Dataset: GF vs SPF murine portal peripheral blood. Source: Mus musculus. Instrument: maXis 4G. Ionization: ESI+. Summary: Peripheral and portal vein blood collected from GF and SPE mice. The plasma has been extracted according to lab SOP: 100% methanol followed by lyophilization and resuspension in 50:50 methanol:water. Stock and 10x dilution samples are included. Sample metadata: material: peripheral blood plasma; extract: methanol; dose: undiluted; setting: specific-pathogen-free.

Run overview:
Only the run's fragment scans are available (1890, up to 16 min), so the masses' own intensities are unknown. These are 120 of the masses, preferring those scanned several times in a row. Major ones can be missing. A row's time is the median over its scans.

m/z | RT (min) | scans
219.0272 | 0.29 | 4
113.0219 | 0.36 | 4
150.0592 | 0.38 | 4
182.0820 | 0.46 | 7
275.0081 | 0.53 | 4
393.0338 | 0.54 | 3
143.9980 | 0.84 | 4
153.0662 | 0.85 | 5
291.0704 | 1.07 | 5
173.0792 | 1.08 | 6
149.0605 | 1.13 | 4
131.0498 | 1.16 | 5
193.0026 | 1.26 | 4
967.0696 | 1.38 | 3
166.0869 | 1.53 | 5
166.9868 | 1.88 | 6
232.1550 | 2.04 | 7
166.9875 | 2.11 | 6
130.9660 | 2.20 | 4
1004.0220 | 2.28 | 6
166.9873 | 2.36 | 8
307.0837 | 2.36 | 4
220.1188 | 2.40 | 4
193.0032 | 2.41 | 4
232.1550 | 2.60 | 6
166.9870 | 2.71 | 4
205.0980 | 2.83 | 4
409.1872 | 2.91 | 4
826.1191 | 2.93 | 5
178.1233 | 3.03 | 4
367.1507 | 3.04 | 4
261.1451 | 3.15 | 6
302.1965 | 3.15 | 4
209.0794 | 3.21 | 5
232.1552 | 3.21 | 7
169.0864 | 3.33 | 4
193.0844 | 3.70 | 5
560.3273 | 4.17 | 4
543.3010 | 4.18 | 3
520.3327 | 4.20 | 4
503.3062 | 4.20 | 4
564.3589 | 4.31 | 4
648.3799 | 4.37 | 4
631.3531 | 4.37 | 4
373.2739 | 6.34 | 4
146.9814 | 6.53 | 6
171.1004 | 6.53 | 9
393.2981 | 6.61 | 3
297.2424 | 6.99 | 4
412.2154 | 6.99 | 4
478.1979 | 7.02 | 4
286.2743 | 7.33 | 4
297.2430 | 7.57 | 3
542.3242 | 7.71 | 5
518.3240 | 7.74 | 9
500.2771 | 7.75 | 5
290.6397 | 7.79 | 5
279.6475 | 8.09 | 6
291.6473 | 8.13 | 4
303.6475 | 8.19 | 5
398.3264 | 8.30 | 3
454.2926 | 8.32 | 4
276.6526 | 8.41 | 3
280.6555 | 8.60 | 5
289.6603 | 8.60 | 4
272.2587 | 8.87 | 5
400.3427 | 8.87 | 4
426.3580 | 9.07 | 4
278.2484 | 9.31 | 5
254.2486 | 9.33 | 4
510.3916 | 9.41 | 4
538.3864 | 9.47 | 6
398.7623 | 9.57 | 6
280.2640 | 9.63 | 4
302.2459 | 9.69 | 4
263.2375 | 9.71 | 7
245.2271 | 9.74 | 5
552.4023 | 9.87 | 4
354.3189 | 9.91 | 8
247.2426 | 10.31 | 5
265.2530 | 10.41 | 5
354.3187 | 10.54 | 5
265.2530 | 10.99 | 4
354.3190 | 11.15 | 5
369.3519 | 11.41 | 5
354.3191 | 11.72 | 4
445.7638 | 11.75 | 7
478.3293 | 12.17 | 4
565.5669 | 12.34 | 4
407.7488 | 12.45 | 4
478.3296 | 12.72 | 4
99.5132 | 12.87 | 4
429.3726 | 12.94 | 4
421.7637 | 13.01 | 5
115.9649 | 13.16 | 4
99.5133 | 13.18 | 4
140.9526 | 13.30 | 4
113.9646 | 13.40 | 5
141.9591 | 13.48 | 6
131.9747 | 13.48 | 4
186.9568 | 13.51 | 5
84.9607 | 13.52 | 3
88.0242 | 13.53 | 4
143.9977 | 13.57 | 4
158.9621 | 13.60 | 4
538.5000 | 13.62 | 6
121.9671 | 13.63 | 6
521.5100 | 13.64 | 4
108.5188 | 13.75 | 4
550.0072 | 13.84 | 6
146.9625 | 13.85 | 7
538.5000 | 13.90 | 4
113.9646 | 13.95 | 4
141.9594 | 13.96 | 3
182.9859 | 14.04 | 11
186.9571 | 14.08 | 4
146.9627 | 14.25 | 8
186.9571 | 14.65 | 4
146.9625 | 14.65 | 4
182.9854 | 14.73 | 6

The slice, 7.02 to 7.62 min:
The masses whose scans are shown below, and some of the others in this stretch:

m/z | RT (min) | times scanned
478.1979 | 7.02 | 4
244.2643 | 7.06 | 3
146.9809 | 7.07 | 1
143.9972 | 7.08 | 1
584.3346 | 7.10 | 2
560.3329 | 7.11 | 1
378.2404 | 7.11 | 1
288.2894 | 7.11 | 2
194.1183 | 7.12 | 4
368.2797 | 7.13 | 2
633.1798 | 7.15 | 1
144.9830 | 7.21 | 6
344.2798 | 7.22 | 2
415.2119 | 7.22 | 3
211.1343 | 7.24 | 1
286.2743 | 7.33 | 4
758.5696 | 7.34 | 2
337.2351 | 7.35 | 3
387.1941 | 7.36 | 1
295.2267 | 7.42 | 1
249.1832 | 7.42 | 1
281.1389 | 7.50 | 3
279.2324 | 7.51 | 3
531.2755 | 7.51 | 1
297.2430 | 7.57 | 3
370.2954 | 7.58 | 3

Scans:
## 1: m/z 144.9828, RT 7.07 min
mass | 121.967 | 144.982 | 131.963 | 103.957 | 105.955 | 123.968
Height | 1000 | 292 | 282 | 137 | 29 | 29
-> Likely inorganic or metal-containing ion. A better scan would help confirm this. Confidence 0.74.

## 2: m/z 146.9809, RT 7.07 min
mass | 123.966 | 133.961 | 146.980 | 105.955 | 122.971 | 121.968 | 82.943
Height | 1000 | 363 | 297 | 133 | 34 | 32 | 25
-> Likely inorganic or metal-containing ion. Confidence 0.80.

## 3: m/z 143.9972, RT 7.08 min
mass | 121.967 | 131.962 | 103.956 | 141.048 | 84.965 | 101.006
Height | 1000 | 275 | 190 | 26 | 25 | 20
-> Likely inorganic or metal-containing ion. Confidence 0.80.

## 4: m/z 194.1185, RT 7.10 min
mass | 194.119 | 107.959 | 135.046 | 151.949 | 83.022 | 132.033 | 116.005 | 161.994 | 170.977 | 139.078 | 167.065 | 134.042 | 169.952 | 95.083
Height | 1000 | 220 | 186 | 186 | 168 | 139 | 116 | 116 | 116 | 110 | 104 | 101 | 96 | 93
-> Ion formula probably C11H16NO2+. A better scan would help confirm this.

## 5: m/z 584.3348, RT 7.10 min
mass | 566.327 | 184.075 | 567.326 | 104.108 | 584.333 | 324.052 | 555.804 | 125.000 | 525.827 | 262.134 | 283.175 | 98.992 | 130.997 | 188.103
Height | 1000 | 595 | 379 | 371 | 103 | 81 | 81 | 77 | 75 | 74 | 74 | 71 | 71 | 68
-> Ion formula probably C30H51NO8P+. Confidence 0.57.
Annotated peaks:
  104.108 C5H14NO+
  125.000 C2H6O4P+
  130.997 C4H3O5+
  184.075 C5H15NO4P+
  566.327 C30H49NO7P+ (H2O lost)
  584.333 C30H51NO8P+ precursor

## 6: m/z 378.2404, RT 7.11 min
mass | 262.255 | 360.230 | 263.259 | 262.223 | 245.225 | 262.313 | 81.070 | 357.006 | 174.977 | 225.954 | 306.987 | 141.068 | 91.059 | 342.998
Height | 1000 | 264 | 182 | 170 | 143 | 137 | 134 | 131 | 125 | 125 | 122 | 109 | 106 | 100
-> Ion formula probably C18H37NO5P+. Much of the strong signal is not assigned to this ion.

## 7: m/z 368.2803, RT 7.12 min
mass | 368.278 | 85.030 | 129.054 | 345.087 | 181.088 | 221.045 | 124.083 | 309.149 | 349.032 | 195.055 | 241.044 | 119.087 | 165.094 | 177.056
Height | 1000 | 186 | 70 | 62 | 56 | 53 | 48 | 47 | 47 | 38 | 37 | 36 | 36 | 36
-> By mass alone: 119.087 C9H11+.

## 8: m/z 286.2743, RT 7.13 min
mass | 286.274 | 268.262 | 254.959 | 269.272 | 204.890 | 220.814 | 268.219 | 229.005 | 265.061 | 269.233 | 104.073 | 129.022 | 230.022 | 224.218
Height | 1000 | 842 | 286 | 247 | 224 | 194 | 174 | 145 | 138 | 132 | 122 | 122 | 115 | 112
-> Ion formula probably C17H36NO2+.

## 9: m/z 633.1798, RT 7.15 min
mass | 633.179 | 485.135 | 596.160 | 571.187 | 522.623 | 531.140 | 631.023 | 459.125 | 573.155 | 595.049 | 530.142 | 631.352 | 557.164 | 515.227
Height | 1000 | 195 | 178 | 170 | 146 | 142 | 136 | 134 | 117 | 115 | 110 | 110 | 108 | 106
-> Ion formula probably C28H34NaO15+. A better scan would help confirm this.

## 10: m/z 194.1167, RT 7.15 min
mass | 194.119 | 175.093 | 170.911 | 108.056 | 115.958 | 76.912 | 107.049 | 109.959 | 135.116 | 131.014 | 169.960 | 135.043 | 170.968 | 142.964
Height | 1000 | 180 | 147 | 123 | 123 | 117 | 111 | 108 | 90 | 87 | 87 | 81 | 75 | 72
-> Ion formula probably C11H16NO2+. A better scan would help confirm this.

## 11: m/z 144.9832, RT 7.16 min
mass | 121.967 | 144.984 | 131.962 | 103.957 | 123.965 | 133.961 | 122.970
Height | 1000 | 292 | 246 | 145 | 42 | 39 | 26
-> Reads as chromium adduct ion (CrC2H7NO3+). A better scan would help confirm this. Confidence 0.84.

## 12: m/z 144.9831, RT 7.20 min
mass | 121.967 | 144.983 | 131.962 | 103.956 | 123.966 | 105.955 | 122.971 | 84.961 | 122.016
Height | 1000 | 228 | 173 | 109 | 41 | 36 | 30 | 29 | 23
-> Likely inorganic or metal-containing ion. Confidence 0.80.

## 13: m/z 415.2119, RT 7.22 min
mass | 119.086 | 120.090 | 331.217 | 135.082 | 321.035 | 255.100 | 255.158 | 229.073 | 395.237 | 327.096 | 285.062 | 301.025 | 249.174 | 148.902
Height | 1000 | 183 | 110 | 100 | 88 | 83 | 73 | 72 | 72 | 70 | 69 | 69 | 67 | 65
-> C24H31O6+; most likely C24H30O6 as [M+H]+. No structure assigned. Confidence 0.74.
Annotated peaks:
  119.086 C9H11+
  135.082 C9H11O+
  229.073 C10H13O6+

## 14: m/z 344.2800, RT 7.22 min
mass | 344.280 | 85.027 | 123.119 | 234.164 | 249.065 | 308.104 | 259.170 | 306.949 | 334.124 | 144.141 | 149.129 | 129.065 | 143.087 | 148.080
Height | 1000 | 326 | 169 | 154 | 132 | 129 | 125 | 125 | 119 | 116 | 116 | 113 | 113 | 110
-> Ion formula probably C19H38NO4+. A better scan would help confirm this. Much of the strong signal is not assigned to this ion.

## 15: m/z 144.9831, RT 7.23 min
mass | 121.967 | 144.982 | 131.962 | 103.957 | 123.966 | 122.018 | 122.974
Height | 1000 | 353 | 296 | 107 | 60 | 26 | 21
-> Ion formula probably C5H2N2NaS+. This spectrum alone may not be enough to confirm it. Much of the strong signal is not assigned to this ion.

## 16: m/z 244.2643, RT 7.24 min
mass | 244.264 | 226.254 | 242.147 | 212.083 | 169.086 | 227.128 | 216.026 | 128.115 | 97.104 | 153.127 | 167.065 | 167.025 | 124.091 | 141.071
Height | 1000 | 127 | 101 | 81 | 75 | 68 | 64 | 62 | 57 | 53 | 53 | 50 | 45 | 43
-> Ion formula probably C15H34NO+. A better scan would help confirm this.

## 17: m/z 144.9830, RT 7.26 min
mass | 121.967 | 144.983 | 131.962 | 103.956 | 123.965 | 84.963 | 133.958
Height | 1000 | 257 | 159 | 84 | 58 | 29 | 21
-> Ion formula probably C5H2N2NaS+. This spectrum alone may not be enough to confirm it. Much of the strong signal is not assigned to this ion.

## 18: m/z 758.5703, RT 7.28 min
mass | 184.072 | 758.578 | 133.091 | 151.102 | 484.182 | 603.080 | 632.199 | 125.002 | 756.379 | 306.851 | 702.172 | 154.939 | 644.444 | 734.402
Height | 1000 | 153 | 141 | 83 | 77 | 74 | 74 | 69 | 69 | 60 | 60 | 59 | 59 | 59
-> Ion formula C42H81NO8P+; adduct and structure open.

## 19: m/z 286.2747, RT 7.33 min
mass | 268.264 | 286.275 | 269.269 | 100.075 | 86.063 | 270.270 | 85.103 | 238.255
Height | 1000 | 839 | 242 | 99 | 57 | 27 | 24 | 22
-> C17H36NO2+; most likely C17H35NO2 as [M+H]+. No structure assigned. A better scan would help confirm this. Confidence 0.84.
Annotated peaks:
  100.075 C5H10NO+
  268.264 C17H34NO+ (H2O lost)
  286.275 C17H36NO2+ precursor

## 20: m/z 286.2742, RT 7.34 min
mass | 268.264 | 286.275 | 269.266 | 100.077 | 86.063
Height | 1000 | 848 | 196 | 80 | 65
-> C17H36NO2+; most likely C17H35NO2 as [M+H]+. No structure assigned. A better scan would help confirm this. Confidence 0.84.
Annotated peaks:
  100.077 C5H10NO+
  268.264 C17H34NO+ (H2O lost)
  286.275 C17H36NO2+ precursor

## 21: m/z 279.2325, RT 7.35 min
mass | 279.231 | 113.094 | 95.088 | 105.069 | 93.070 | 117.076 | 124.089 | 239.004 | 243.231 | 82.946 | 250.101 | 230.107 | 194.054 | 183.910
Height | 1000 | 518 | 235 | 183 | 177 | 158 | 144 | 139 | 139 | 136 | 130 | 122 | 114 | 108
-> By mass alone: 93.070 C7H9+.

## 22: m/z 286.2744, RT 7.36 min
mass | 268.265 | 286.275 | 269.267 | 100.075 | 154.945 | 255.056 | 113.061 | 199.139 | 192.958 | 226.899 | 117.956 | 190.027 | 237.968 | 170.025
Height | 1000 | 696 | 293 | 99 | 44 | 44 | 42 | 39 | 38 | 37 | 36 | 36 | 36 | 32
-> C17H36NO2+; most likely C17H35NO2 as [M+H]+. No structure assigned. A better scan would help confirm this. Confidence 0.84.
Annotated peaks:
  113.061 C6H9O2+
  268.265 C17H34NO+ (H2O lost)
  286.275 C17H36NO2+ precursor

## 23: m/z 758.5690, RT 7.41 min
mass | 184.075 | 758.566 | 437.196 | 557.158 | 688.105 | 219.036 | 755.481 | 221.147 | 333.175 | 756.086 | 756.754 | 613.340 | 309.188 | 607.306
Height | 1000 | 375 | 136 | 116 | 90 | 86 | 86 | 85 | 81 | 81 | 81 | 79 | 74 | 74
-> Lipid: PC 34:2 (C42H80NO8P, [M+H]+).
Annotated peaks:
  184.075 C5H15NO4P+
  758.566 C42H81NO8P+ precursor

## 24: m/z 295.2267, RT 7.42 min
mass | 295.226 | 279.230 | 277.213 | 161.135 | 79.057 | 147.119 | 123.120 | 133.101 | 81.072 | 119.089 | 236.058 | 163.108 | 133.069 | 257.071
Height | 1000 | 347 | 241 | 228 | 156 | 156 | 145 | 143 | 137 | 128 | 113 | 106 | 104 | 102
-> No confident match or formula.

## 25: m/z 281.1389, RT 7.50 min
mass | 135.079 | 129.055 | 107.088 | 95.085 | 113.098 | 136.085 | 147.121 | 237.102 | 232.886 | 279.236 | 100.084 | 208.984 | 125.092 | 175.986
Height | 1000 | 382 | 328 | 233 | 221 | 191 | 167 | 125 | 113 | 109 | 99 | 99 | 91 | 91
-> Ion formula probably C15H21O5+. A better scan would help confirm this.

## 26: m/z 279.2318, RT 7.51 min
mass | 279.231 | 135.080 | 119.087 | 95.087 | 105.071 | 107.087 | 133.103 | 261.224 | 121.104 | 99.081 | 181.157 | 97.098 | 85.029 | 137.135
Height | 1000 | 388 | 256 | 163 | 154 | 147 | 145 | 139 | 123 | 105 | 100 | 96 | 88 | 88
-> By mass alone: 107.087 C8H11+, 85.029 C4H5O2+.

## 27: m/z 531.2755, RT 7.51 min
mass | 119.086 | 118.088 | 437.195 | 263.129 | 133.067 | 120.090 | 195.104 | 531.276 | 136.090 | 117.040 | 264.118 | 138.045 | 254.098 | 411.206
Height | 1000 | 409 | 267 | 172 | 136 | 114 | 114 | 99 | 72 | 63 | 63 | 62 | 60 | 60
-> Ion formula probably C34H35N4O2+. Confidence 0.53.
Annotated peaks:
  118.088 C5H12NO2+
  119.086 C9H11+
  254.098 C19H12N+
  531.276 C34H35N4O2+ precursor

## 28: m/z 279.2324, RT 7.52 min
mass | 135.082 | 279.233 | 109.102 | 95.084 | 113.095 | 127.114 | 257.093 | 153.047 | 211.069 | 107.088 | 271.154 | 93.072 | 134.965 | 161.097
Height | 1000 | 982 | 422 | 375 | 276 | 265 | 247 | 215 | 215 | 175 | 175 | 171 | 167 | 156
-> Ion formula C18H31O2+; adduct and structure open. A better scan would help confirm this. Much of the strong signal is not assigned to this ion.

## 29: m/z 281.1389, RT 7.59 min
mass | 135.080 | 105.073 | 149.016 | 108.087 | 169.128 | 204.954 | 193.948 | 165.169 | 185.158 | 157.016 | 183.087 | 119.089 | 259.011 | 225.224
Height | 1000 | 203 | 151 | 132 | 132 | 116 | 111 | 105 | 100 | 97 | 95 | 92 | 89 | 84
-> Ion formula probably C15H21O5+. A better scan would help confirm this.

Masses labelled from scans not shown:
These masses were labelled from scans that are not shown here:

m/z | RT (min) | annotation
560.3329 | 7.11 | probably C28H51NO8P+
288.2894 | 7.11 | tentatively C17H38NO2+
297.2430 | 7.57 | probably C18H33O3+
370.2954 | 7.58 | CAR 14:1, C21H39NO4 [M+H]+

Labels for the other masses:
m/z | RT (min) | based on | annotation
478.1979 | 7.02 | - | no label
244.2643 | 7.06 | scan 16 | tentatively C15H34NO+
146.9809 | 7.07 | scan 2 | probably an inorganic or metal-containing ion
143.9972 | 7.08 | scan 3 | probably an inorganic or metal-containing ion
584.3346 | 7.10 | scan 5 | tentatively C30H51NO8P+
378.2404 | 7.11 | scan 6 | tentatively C18H37NO5P+ (the spectrum may be mixed)
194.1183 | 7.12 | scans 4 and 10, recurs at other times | tentatively C11H16NO2+ (perhaps background, or a peak's tail)
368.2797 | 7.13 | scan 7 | no label
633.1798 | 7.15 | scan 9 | tentatively C28H34NaO15+
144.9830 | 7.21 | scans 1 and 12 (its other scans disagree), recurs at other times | probably an inorganic or metal-containing ion (perhaps background, or a peak's tail)
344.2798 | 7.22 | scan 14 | tentatively C19H38NO4+ (the spectrum may be mixed)
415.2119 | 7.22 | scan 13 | probably C24H30O6 [M+H]+
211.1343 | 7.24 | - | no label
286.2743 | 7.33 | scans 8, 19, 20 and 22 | probably C17H35NO2 [M+H]+
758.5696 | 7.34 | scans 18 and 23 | PC 34:2, C42H80NO8P [M+H]+
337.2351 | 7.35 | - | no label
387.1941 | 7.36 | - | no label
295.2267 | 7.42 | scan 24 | no label
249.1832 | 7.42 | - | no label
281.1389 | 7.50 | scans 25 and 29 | tentatively C15H21O5+
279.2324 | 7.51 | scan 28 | probably C18H31O2+ (the spectrum may be mixed)
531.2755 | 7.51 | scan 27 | tentatively C34H35N4O2+